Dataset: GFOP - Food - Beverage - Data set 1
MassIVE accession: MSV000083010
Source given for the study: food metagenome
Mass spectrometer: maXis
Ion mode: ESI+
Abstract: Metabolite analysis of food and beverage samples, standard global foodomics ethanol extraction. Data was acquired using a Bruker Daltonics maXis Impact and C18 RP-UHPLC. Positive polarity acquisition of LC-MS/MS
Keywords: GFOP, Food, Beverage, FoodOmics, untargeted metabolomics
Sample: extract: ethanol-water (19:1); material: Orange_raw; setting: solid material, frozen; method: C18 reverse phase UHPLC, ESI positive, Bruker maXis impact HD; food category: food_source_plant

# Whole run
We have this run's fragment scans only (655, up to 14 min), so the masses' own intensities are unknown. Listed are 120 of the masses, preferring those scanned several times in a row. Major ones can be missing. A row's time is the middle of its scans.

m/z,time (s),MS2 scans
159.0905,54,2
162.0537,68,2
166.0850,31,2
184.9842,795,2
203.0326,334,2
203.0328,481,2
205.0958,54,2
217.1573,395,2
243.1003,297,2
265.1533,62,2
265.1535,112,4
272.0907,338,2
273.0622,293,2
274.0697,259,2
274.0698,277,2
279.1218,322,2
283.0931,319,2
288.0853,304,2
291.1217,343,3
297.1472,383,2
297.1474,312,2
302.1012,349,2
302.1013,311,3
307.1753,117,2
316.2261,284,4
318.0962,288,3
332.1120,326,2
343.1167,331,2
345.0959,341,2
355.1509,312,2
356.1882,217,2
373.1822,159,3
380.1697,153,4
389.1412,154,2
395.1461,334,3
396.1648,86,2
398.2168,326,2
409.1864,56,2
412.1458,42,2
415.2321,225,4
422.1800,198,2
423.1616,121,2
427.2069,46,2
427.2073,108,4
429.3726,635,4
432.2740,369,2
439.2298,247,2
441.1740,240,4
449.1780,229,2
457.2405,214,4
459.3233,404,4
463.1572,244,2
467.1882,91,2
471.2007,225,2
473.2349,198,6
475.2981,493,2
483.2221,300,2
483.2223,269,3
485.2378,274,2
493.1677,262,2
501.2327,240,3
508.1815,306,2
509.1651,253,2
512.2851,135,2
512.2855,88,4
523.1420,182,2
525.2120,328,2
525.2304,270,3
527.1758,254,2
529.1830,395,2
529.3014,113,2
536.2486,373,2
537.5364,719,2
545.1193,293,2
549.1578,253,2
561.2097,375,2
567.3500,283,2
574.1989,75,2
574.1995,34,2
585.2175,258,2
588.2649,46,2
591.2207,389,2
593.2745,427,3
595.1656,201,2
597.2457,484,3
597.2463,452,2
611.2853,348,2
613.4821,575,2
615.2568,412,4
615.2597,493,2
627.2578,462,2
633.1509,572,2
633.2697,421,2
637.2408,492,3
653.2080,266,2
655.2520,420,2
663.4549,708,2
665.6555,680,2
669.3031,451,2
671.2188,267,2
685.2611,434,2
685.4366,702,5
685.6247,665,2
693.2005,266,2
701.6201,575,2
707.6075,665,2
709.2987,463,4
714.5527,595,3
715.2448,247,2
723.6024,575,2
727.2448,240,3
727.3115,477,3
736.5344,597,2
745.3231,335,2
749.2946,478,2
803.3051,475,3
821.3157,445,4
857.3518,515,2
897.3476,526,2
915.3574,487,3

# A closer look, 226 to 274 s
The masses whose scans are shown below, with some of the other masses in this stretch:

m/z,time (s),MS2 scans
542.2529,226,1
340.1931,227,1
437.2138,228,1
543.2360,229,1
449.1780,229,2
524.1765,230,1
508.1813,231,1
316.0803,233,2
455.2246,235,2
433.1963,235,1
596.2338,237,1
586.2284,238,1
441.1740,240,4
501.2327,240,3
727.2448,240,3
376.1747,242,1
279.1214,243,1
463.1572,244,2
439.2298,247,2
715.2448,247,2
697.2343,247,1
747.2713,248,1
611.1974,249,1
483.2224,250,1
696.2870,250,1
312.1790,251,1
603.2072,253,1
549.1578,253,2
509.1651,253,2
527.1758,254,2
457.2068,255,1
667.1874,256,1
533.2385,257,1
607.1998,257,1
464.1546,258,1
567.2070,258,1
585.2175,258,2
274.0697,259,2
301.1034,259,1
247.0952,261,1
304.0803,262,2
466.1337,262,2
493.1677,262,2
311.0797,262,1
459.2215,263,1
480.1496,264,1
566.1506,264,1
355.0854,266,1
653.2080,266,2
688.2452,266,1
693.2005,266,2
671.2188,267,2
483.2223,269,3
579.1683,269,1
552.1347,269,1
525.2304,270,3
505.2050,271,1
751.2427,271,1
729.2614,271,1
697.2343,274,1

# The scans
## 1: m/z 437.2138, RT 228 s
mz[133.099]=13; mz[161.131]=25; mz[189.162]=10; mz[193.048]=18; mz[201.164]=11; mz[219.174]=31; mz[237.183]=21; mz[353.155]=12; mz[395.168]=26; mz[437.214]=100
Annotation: Likely formula C21H34O8 ([M+Na]+, ion C21H34NaO8+). Likely class: Prenol lipids. Another ion of the same compound would help confirm this.
Fragment ions: 133.099 C10H13+; 161.131 C12H17+; 189.162 C14H21+; 193.048 C10H9O4+; 201.164 C15H21+; 219.174 C15H23O+; 237.183 C15H25O2+; 395.168 C18H28NaO8+ (loss of C3H6); 437.214 precursor

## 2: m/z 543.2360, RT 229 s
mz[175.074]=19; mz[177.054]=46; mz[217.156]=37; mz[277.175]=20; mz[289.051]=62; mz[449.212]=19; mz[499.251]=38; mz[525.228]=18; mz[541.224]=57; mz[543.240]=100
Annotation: Likely formula C24H40O12 ([M+Na]+, ion C24H40NaO12+). A better scan would help confirm this.
Fragment ions: 175.074 C11H11O2+; 177.054 C10H9O3+; 277.175 C15H26NaO3+; 289.051 C9H14NaO9+; 499.251 C23H40NaO10+ (loss of CO2); 525.228 C24H38NaO11+ (loss of H2O); 543.240 precursor

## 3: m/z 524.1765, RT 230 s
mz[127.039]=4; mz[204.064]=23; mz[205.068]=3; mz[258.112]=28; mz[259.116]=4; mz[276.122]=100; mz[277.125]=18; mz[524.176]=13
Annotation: Ranked ion formulas (unconfirmed): C24H30NO12+, score 0.29.

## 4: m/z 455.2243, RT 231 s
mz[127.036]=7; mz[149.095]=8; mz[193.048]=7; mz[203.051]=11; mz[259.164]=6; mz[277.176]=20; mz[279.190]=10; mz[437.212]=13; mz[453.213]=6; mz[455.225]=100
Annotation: Likely formula C21H36O9 ([M+Na]+, ion C21H36NaO9+).
Fragment ions: 127.036 C4H8NaO3+; 149.095 C10H13O+; 193.048 C10H9O4+; 203.051 C6H12NaO6+; 259.164 C15H24NaO2+; 279.190 C15H28NaO3+; 437.212 C21H34NaO8+ (loss of H2O); 455.225 precursor

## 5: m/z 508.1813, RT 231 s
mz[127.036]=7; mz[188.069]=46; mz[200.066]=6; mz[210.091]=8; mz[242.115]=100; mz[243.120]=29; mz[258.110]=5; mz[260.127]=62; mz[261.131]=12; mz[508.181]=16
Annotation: Likely formula C24H29NO11 ([M+H]+, ion C24H30NO11+). Likely class: Quinolines and derivatives.
Possible structures for C24H29NO11 [M+H]+ (probability): COc1c2c(nc3ccccc13)OC(C(C)(C)OC1OC(COC(=O)CC(=O)O)C(O)C(O)C1O)C2 (in silico) 9%; COc1c2c(nc3ccccc13)OC(C)(C)C(OC1OC(COC(=O)CC(=O)O)C(O)C(O)C1O)C2 (in silico) 6%; not listed 85%
Fragment ions: 188.069 C11H10NO2+; 210.091 C14H12NO+; 242.115 C15H16NO2+; 258.110 C15H16NO3+; 260.127 C15H18NO3+; 508.181 precursor

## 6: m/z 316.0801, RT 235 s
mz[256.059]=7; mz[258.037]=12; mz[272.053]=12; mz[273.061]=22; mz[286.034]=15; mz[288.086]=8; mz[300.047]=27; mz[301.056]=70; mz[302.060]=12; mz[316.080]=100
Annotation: Likely formula C16H13NO6 ([M+H]+, ion C16H14NO6+).
Fragment ions: 256.059 C14H10NO4+ (loss of C2H4O2); 258.037 C13H8NO5+ (loss of C3H6O); 272.053 C14H10NO5+ (loss of C2H4O); 286.034 C14H8NO6+ (loss of C2H6); 288.086 C15H14NO5+ (loss of CO); 300.047 C15H10NO6+ (loss of CH4); 316.080 precursor

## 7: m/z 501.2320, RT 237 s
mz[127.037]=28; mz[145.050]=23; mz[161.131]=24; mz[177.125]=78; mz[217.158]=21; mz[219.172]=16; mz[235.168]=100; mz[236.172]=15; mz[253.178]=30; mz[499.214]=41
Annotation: Likely formula C24H36O11 ([M+H]+, ion C24H37O11+).
Fragment ions: 127.037 C6H7O3+; 161.131 C12H17+; 177.125 C12H17O+; 217.158 C15H21O+; 219.172 C15H23O+; 235.168 C15H23O2+; 253.178 C15H25O3+

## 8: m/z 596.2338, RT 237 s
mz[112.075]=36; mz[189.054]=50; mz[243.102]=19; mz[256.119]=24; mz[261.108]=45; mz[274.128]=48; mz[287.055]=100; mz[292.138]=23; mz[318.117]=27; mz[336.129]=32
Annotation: Likely formula C28H37NO13 ([M+H]+, ion C28H38NO13+).
Fragment ions: 112.075 C6H10NO+; 189.054 C11H9O3+; 261.108 C15H17O4+; 274.128 C12H20NO6+; 287.055 C15H11O6+; 292.138 C12H22NO7+; 318.117 C13H20NO8+; 336.129 C13H22NO9+

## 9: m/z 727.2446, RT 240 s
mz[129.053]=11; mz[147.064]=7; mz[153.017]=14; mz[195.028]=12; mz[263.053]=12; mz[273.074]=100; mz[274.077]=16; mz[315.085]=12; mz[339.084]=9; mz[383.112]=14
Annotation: Likely formula C33H42O18 ([M+H]+, ion C33H43O18+).
Possible structures for C33H42O18 [M+H]+ (probability): Naringin 6''-rhamnoside, CC1OC(OCC2OC(Oc3cc(O)c4c(c3)OC(c3ccc(O)cc3)CC4=O)C(OC3OC(C)C(O)C(O)C3O)C(O)C2O)C(O)C(O)C1O 16%; CC1OC(OC2C(OC3C(Oc4cc(O)c5c(c4)OC(c4ccc(O)cc4)CC5=O)OC(CO)C(O)C3O)OC(C)C(O)C2O)C(O)C(O)C1O (in silico) 4%; not listed 80%
Fragment ions: 129.053 C6H9O3+; 147.064 C6H11O4+; 153.017 C7H5O4+; 195.028 C9H7O5+; 263.053 C13H11O6+; 273.074 C15H13O5+; 315.085 C17H15O6+; 339.084 C19H15O6+; 383.112 C21H19O7+

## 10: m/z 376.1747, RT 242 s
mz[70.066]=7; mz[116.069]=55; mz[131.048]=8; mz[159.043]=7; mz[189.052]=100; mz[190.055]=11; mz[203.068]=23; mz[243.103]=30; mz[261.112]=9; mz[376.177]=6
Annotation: Likely formula C20H25NO6 ([M+H]+, ion C20H26NO6+). Likely class: Coumarins and derivatives.
Fragment ions: 116.069 C5H10NO2+; 131.048 C9H7O+; 159.043 C10H7O2+; 189.052 C11H9O3+; 203.068 C12H11O3+; 261.112 C15H17O4+; 376.177 precursor

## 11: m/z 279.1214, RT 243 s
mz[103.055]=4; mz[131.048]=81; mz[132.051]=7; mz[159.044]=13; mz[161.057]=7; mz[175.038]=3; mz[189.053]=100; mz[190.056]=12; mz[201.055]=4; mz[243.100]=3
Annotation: Neutral formula C15H18O5 ([M+H]+); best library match Meranzin, SMILES c12ccc(OC)c(CC(O)C(C)(C)O)c1oc(=O)cc2.
Fragment ions: 131.048 C9H7O+; 159.044 C10H7O2+; 175.038 C10H7O3+; 189.053 C11H9O3+ (loss of C4H10O2); 243.100 C15H15O3+ (loss of 2 H2O)

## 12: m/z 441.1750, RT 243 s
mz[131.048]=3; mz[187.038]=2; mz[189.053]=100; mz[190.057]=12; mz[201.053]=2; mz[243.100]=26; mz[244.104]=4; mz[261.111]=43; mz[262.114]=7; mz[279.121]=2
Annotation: Likely formula C21H28O10 ([M+H]+, ion C21H29O10+).
Possible structures for C21H28O10 [M+H]+ (probability): COc1ccc2ccc(=O)oc2c1CC(O)C(C)(C)OC1OC(CO)C(O)C(O)C1O 33%; not listed 67%
Fragment ions: 189.053 C11H9O3+; 243.100 C15H15O3+; 261.111 C15H17O4+

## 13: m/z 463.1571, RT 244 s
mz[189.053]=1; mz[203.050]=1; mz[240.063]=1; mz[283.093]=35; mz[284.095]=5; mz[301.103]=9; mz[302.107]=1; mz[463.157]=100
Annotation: Comes out with scan 12, and the two masses fit one molecule, C21H28O10, as [M+H]+ there and [M+Na]+ here. That would make the ion C21H28NaO10+.
Possible structures for C21H28O10 [M+Na]+ (probability): COc1ccc2ccc(=O)oc2c1CC(O)C(C)(C)OC1OC(CO)C(O)C(O)C1O 18%; not listed 82%
Fragment ions: 283.093 C15H16NaO4+; 301.103 C15H18NaO5+; 463.157 precursor

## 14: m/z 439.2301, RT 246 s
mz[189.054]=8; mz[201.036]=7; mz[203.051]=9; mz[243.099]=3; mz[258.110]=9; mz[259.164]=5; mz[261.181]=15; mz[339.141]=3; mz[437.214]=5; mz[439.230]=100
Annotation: Likely formula C21H36O8 ([M+Na]+, ion C21H36NaO8+).
Fragment ions: 189.054 C11H9O3+; 201.036 C6H10NaO6+; 203.051 C6H12NaO6+; 259.164 C15H24NaO2+; 339.141 C15H24NaO7+; 439.230 precursor

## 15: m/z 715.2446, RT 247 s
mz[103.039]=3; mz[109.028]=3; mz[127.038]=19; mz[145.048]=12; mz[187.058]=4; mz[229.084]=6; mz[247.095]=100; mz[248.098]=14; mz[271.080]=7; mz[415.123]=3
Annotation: Tentative composition C32H43O18+.
Fragment ions: 127.038 C6H7O3+; 145.048 C6H9O4+; 229.084 C14H13O3+; 247.095 C14H15O4+; 271.080 C12H15O7+

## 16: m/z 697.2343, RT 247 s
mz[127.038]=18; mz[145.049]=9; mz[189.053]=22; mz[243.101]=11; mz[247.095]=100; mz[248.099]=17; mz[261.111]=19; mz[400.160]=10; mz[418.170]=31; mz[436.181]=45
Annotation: Likely formula C32H40O17 ([M+H]+, ion C32H41O17+). A better scan would help confirm this.
Fragment ions: 127.038 C6H7O3+; 145.049 C6H9O4+; 189.053 C11H9O3+; 243.101 C15H15O3+; 247.095 C14H15O4+; 261.111 C15H17O4+

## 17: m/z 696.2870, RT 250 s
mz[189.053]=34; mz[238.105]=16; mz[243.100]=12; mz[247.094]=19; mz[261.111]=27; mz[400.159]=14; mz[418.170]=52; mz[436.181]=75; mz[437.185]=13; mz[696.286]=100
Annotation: Likely formula C33H45NO15 ([M+H]+, ion C33H46NO15+).
Fragment ions: 189.053 C11H9O3+; 238.105 C12H16NO4+; 243.100 C15H15O3+; 247.094 C14H15O4+; 261.111 C15H17O4+; 400.159 C18H26NO9+; 418.170 C18H28NO10+; 436.181 C18H30NO11+; 696.286 precursor

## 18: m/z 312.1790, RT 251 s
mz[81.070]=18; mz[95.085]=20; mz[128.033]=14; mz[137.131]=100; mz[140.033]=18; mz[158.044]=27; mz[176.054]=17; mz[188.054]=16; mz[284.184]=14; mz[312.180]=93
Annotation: Likely formula C16H25NO5 ([M+H]+, ion C16H26NO5+).
Fragment ions: 81.070 C6H9+; 95.085 C7H11+; 128.033 C5H6NO3+; 137.131 C10H17+; 140.033 C6H6NO3+; 158.044 C6H8NO4+; 176.054 C6H10NO5+; 188.054 C7H10NO5+; 284.184 C15H26NO4+ (loss of CO); 312.180 precursor

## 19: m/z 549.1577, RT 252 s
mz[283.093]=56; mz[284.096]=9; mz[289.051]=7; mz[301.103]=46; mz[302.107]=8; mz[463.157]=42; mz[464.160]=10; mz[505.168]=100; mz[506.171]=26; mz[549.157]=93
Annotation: Likely formula C24H30O13 ([M+Na]+, ion C24H30NaO13+).
Fragment ions: 505.168 C23H30NaO11+ (loss of CO2); 549.157 precursor

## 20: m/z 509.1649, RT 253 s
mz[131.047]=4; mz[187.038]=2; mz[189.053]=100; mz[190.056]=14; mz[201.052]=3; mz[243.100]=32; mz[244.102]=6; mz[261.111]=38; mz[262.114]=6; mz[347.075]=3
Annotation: Composition C24H29O12+; not identified further.
Fragment ions: 131.047 C9H7O+; 189.053 C11H9O3+; 243.100 C15H15O3+; 261.111 C15H17O4+

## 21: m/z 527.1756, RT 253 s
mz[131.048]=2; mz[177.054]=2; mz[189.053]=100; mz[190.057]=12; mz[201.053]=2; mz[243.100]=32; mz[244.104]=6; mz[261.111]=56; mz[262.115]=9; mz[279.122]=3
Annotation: Comes out with scan 19, and together they fit one molecule, C24H30O13, as [M+Na]+ there and [M+H]+ here. The ion is then C24H31O13+.
Fragment ions: 189.053 C11H9O3+; 243.100 C15H15O3+; 261.111 C15H17O4+

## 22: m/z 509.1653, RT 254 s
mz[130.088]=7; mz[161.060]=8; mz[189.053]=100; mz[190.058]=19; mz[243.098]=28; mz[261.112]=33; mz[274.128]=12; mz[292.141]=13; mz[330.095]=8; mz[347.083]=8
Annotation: Tentative composition C24H29O12+. Another ion of the same compound would help confirm this.
Fragment ions: 161.060 C10H9O2+; 189.053 C11H9O3+; 243.098 C15H15O3+; 261.112 C15H17O4+

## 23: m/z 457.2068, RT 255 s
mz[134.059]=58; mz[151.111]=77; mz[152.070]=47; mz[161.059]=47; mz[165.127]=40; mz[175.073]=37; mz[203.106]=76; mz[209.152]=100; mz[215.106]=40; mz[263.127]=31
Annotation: Likely formula C22H32O10 ([M+H]+, ion C22H33O10+). A better scan would help confirm this.
Possible structures for C22H32O10 [M+H]+ (probability): CC1=CC(=O)CC(C)(C)C1C=CC(C)OC1OC(COC(=O)CC(=O)O)C(O)C(O)C1O (in silico) 14%; not listed 86%
Fragment ions: 151.111 C10H15O+; 161.059 C10H9O2+; 165.127 C11H17O+; 175.073 C11H11O2+; 203.106 C13H15O2+; 209.152 C13H21O2+; 215.106 C14H15O2+; 263.127 C15H19O4+

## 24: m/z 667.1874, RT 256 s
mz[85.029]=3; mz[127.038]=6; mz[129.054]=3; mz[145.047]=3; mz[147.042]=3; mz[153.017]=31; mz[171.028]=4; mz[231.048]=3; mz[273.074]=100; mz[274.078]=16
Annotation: [M+H]+ of C30H34O17; probably 6''-O-Malonylnaringin, CC1OC(OC2C(Oc3cc(O)c4c(c3)OC(c3ccc(O)cc3)CC4=O)OC(COC(=O)CC(=O)O)C(O)C2O)C(O)C(O)C1O or a near isomer. Likely class: Flavonoids.
Fragment ions: 127.038 C6H7O3+; 153.017 C7H5O4+; 273.074 C15H13O5+

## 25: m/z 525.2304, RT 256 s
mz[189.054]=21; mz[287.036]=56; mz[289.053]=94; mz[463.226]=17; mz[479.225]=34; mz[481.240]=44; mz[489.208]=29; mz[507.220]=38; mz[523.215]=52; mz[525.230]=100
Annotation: Likely formula C24H38O11 ([M+Na]+, ion C24H38NaO11+).
Fragment ions: 189.054 C11H9O3+; 463.226 C23H36NaO8+ (loss of CH2O3); 479.225 C23H36NaO9+ (loss of CH2O2); 481.240 C23H38NaO9+ (loss of CO2); 507.220 C24H36NaO10+ (loss of H2O); 525.230 precursor

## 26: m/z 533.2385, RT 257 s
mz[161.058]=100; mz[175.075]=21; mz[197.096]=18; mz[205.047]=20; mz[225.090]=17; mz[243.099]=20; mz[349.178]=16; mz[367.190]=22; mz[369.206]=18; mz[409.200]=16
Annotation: [M+H]+ of C28H36O10; a weak lead is Nomilinic acid, CC(=O)OC(CC(=O)O)C1(C)C(C(C)(C)O)CC(=O)C2(C)C1CCC1(C)C(c3ccoc3)OC(=O)C3OC312 or something close to it.
Possible structures for C28H36O10 [M+H]+ (probability): Nomilinic acid, CC(=O)OC(CC(=O)O)C1(C)C(C(C)(C)O)CC(=O)C2(C)C1CCC1(C)C(c3ccoc3)OC(=O)C3OC312 46%; CC(=O)OC(C)(C)C1C(=O)CC2(C)C(CCC3(C)C(c4ccoc4)OC(=O)C4OC432)C1(C)C(O)CC(=O)O 6%; CC(=O)OC1CC2C(C)(C)OC(=O)CC(O)C2(C)C2C(O)CC3(C)C(c4ccoc4)OC(=O)C4OC43C12C 5%; not listed 43%
Fragment ions: 161.058 C10H9O2+; 175.075 C11H11O2+; 197.096 C14H13O+; 205.047 C11H9O4+; 225.090 C15H13O2+; 243.099 C15H15O3+; 349.178 C23H25O3+; 367.190 C23H27O4+; 409.200 C25H29O5+

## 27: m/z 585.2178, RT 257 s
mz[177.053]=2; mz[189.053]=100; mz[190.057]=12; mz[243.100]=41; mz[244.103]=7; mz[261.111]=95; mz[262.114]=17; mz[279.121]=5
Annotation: Composition C27H37O14+; not identified further.
Fragment ions: 189.053 C11H9O3+; 243.100 C15H15O3+; 261.111 C15H17O4+; 279.121 C15H19O5+

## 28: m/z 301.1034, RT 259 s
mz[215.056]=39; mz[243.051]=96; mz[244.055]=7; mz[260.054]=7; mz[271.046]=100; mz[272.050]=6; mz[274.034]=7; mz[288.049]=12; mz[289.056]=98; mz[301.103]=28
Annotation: Likely metal adduct ion.

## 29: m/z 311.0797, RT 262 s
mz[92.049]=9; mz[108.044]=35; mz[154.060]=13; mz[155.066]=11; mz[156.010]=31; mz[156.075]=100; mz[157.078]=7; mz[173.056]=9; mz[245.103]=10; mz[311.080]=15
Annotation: [M+H]+ of C12H14N4O4S, probably Sulfadimethoxine, COc1cc(NS(=O)(=O)c2ccc(N)cc2)nc(OC)n1. Likely class: Benzene and substituted derivatives.
Possible structures for C12H14N4O4S [M+H]+ (probability): Sulfadimethoxine, COc1cc(NS(=O)(=O)c2ccc(N)cc2)nc(OC)n1 78%; sulphamoprine, COc1cc(OC)nc(NS(=O)(=O)c2ccc(N)cc2)n1 9%; Sulfadoxine, COc1ncnc(NS(=O)(=O)c2ccc(N)cc2)c1OC 5%; not listed 8%
Fragment ions: 92.049 C6H6N+; 108.044 C6H6NO+; 154.060 C6H8N3O2+; 156.010 C6H6NO2S+; 156.075 C6H10N3O2+; 245.103 C12H13N4O2+ (loss of H2O2S); 311.080 precursor

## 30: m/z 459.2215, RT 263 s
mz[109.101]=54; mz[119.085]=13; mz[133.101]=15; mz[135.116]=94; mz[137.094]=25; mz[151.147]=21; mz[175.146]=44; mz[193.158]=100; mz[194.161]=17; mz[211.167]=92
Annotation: [M+H]+ of C22H34O10; a weak lead is CC1=CC(=O)CC(C)(C)C1CCC(C)OC1OC(COC(=O)CC(=O)O)C(O)C(O)C1O or something close to it. Likely class: Fatty Acyls.
Fragment ions: 109.101 C8H13+; 119.085 C9H11+; 133.101 C10H13+; 135.116 C10H15+; 137.094 C9H13O+; 151.147 C11H19+; 175.146 C13H19+; 193.158 C13H21O+; 211.167 C13H23O2+

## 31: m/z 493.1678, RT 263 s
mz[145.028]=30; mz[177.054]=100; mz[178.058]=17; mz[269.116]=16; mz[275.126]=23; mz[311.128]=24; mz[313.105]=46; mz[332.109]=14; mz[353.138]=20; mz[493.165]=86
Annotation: Likely formula C22H30O11 ([M+Na]+, ion C22H30NaO11+). A better scan would help confirm this.
Fragment ions: 145.028 C9H5O2+; 177.054 C10H9O3+; 269.116 C17H17O3+; 275.126 C16H19O4+; 311.128 C19H19O4+; 313.105 C16H18NaO5+; 493.165 precursor

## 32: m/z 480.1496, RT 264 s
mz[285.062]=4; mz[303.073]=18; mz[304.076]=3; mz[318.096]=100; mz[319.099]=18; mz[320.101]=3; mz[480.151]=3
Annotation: Likely formula C22H25NO11 ([M+H]+, ion C22H26NO11+). Likely class: Quinolines and derivatives.
Fragment ions: 318.096 C16H16NO6+; 480.151 precursor

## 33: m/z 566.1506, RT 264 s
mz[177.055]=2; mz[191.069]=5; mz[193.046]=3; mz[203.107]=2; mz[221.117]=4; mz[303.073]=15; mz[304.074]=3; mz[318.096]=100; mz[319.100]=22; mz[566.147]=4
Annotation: Tentative composition C25H28NO14+.
Fragment ions: 191.069 C11H11O3+; 221.117 C13H17O3+; 318.096 C16H16NO6+; 566.147 precursor

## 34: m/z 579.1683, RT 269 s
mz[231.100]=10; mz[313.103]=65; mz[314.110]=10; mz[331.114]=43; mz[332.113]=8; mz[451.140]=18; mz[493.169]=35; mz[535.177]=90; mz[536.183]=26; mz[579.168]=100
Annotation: Likely formula C27H30O14 ([M+H]+, ion C27H31O14+). A better scan would help confirm this.
Possible structures for C27H30O14 [M+H]+ (probability): CC(O)(CC(=O)O)CC(=O)OCC1OC(Oc2cc(O)c3c(c2)OC(c2ccc(O)cc2)CC3=O)C(O)C(O)C1O (in silico) 16%; not listed 84%
Fragment ions: 231.100 C14H15O3+; 313.103 C18H17O5+; 331.114 C18H19O6+; 493.169 C24H29O11+ (loss of C3H2O3); 535.177 C26H31O12+ (loss of CO2); 579.168 precursor

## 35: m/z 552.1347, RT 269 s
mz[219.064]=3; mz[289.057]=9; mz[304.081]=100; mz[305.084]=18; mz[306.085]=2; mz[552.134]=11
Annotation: Tentative composition C24H26NO14+.
Fragment ions: 304.081 C15H14NO6+; 552.134 precursor

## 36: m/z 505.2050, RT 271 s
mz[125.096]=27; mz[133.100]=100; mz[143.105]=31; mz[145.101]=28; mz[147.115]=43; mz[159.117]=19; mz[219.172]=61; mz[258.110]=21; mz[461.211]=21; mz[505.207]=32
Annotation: Small ions: 159.117 C12H15+, 145.101 C11H13+.

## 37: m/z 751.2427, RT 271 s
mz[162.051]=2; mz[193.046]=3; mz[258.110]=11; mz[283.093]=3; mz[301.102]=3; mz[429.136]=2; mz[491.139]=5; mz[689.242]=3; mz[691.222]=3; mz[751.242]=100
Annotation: Losses from the precursor: C2H4O2 to 691.222.

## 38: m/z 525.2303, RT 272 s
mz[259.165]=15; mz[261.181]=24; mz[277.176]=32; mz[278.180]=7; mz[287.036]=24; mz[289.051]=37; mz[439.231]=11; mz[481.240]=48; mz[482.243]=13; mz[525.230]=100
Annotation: Likely formula C24H38O11 ([M+Na]+, ion C24H38NaO11+).
Fragment ions: 259.165 C15H24NaO2+; 289.051 C9H14NaO9+; 481.240 C23H38NaO9+ (loss of CO2); 525.230 precursor

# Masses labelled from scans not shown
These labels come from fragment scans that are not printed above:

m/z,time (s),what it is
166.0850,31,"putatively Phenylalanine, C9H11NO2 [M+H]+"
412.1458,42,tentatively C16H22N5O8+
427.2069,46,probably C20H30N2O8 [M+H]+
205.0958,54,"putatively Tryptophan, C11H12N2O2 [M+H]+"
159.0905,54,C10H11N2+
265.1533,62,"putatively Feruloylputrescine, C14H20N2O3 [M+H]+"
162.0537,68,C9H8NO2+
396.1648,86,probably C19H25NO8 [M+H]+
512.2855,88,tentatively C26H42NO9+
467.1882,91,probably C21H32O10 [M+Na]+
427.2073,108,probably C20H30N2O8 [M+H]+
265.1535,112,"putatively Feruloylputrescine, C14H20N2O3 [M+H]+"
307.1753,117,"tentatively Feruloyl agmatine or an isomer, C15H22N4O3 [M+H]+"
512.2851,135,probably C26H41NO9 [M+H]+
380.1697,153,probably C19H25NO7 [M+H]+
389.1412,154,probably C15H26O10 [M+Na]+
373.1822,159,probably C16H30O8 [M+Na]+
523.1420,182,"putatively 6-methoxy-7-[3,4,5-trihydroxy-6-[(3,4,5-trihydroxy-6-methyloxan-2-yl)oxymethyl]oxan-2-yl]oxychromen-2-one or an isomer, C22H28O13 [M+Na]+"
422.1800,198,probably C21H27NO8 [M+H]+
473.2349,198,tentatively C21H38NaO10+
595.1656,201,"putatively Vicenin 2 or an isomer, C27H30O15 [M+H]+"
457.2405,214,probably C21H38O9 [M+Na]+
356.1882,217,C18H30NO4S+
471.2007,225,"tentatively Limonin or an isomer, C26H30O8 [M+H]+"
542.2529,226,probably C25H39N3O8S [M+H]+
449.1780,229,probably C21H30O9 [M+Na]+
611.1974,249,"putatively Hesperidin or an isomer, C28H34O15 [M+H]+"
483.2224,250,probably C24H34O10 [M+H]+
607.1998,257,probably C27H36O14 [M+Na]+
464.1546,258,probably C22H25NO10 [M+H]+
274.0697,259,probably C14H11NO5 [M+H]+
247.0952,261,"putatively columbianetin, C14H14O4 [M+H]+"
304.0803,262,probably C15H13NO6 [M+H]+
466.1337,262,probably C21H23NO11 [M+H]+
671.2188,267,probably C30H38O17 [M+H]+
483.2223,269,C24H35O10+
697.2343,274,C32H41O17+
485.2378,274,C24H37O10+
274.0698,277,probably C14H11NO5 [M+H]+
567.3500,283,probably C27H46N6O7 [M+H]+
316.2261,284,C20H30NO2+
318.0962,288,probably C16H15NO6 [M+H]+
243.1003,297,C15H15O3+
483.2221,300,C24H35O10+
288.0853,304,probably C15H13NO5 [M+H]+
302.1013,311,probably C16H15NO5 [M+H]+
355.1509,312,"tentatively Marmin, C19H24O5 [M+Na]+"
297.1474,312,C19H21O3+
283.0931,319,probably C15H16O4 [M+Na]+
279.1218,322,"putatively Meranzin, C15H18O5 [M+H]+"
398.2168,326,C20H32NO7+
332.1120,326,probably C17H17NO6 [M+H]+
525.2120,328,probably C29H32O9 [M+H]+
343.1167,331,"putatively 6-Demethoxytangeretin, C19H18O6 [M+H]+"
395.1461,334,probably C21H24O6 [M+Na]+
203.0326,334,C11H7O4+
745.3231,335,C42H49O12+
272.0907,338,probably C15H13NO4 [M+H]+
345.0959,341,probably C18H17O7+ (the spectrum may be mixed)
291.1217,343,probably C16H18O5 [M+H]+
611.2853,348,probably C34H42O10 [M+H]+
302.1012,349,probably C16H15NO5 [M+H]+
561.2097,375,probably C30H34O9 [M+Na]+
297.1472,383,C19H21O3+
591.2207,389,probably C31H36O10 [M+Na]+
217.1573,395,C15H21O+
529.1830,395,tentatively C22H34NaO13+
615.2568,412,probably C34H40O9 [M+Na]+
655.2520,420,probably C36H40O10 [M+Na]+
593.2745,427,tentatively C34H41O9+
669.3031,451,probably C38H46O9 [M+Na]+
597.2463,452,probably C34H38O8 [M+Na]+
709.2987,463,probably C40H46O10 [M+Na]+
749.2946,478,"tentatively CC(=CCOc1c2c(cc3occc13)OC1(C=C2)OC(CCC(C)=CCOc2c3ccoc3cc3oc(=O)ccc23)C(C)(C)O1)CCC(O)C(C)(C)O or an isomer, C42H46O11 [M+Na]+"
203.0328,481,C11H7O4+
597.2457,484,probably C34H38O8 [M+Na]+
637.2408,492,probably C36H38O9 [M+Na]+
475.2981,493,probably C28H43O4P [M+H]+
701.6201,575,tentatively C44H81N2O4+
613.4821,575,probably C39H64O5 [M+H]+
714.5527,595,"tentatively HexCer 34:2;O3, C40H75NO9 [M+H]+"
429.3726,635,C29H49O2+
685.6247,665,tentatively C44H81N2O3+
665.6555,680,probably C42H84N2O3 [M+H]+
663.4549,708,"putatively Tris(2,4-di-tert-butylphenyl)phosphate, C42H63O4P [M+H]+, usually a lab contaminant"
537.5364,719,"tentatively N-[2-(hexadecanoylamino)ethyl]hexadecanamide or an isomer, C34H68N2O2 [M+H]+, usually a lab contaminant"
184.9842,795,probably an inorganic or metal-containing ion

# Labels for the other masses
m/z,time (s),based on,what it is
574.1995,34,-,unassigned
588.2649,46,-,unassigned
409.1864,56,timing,probably [2M+H]+ of the molecule that gives 205.0958 (putatively Tryptophan)
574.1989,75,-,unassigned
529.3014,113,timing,probably [2M+H]+ of the molecule that gives 265.1535 (putatively Feruloylputrescine)
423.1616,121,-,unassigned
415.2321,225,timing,probably [M+H]+ of the molecule that gives 437.2138 (C21H34O8)
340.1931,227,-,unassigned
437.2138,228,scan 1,probably C21H34O8 [M+Na]+
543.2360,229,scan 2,probably C24H40O12 [M+Na]+
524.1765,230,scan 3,unassigned
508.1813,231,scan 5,probably C24H29NO11 [M+H]+
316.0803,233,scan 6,probably C16H13NO6 [M+H]+
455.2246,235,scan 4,probably C21H36O9 [M+Na]+
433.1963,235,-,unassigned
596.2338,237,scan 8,probably C28H37NO13 [M+H]+
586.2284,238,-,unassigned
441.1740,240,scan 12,probably C21H28O10 [M+H]+
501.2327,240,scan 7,probably C24H36O11 [M+H]+
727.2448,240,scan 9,probably C33H42O18 [M+H]+
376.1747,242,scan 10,probably C20H25NO6 [M+H]+
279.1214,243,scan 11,"putatively Meranzin, C15H18O5 [M+H]+"
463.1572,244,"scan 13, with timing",probably [M+Na]+ of the molecule that gives 441.1740 (C21H28O10)
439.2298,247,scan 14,probably C21H36O8 [M+Na]+
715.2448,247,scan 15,tentatively C32H43O18+
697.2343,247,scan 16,probably C32H40O17 [M+H]+
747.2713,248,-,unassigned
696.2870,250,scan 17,probably C33H45NO15 [M+H]+
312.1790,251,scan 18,probably C16H25NO5 [M+H]+
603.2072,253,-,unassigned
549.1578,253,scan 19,probably C24H30O13 [M+Na]+
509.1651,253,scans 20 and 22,C24H29O12+
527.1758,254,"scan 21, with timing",probably [M+H]+ of the molecule that gives 549.1578 (C24H30O13)
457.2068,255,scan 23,probably C22H32O10 [M+H]+
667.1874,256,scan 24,"likely 6''-O-Malonylnaringin or an isomer, C30H34O17 [M+H]+"
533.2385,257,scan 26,"tentatively Nomilinic acid or an isomer, C28H36O10 [M+H]+"
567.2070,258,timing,probably [M+H-H2O]+ of the molecule that gives 607.1998 (C27H36O14)
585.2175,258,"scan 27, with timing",probably [M+H]+ of the molecule that gives 607.1998 (C27H36O14)
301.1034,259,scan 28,probably a metal adduct ion
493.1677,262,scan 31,probably C22H30O11 [M+Na]+
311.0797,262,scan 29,"likely Sulfadimethoxine, C12H14N4O4S [M+H]+, often an added standard"
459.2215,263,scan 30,"tentatively CC1=CC(=O)CC(C)(C)C1CCC(C)OC1OC(COC(=O)CC(=O)O)C(O)C(O)C1O or an isomer, C22H34O10 [M+H]+"
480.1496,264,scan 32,probably C22H25NO11 [M+H]+
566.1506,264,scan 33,tentatively C25H28NO14+
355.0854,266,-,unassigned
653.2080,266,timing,probably [M+H-H2O]+ of the molecule that gives 671.2188 (C30H38O17)
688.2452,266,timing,probably [M+NH4]+ of the molecule that gives 671.2188 (C30H38O17)
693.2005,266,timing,probably [M+Na]+ of the molecule that gives 671.2188 (C30H38O17)
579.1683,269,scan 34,probably C27H30O14 [M+H]+
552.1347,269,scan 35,tentatively C24H26NO14+
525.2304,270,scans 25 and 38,probably C24H38O11 [M+Na]+
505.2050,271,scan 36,unassigned
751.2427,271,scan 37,unassigned
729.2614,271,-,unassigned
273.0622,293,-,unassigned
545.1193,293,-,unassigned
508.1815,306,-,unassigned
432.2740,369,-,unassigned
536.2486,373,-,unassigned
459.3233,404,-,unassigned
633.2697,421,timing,probably [M+H]+ of the molecule that gives 655.2520 (C36H40O10)
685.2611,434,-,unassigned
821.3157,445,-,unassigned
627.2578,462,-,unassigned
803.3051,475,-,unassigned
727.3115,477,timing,probably [M+H]+ of the molecule that gives 749.2946 (C42H46O11)
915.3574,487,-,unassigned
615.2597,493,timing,probably [M+H]+ of the molecule that gives 637.2408 (C36H38O9)
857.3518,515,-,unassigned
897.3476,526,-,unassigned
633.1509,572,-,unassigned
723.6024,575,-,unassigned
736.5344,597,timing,probably [M+Na]+ of the molecule that gives 714.5527 (tentatively HexCer 34:2;O3)
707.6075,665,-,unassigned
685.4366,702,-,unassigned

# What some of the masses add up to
- At 54 s, 2 masses probably come from one molecule, putatively Tryptophan (C11H12N2O2): 205.0958 [M+H]+ and 409.1864 [2M+H]+.
- At 112 s, 2 masses probably come from one molecule, putatively Feruloylputrescine (C14H20N2O3): 265.1535 [M+H]+ and 529.3014 [2M+H]+.
- At 228 s, 2 masses probably come from one molecule, C21H34O8: 437.2138 [M+Na]+ and 415.2321 [M+H]+.
- At 240 s, 2 masses probably come from one molecule, C21H28O10: 441.1740 [M+H]+ and 463.1572 [M+Na]+.
- At 253 s, 2 masses probably come from one molecule, C24H30O13: 549.1578 [M+Na]+ and 527.1758 [M+H]+.
- At 257 s, 3 masses probably come from one molecule, C27H36O14: 607.1998 [M+Na]+, 585.2175 [M+H]+ and 567.2070 [M+H-H2O]+.
- At 267 s, 4 masses probably come from one molecule, C30H38O17: 671.2188 [M+H]+, 693.2005 [M+Na]+, 688.2452 [M+NH4]+ and 653.2080 [M+H-H2O]+.
- At 420 s, 2 masses probably come from one molecule, C36H40O10: 655.2520 [M+Na]+ and 633.2697 [M+H]+.
- At 478 s, 2 masses probably come from one molecule, tentatively CC(=CCOc1c2c(cc3occc13)OC1(C=C2)OC(CCC(C)=CCOc2c3ccoc3cc3oc(=O)ccc23)C(C)(C)O1)CCC(O)C(C)(C)O or an isomer (C42H46O11): 749.2946 [M+Na]+ and 727.3115 [M+H]+.
- At 492 s, 2 masses probably come from one molecule, C36H38O9: 637.2408 [M+Na]+ and 615.2597 [M+H]+.
- At 595 s, 2 masses probably come from one molecule, tentatively HexCer 34:2;O3 (C40H75NO9): 714.5527 [M+H]+ and 736.5344 [M+Na]+.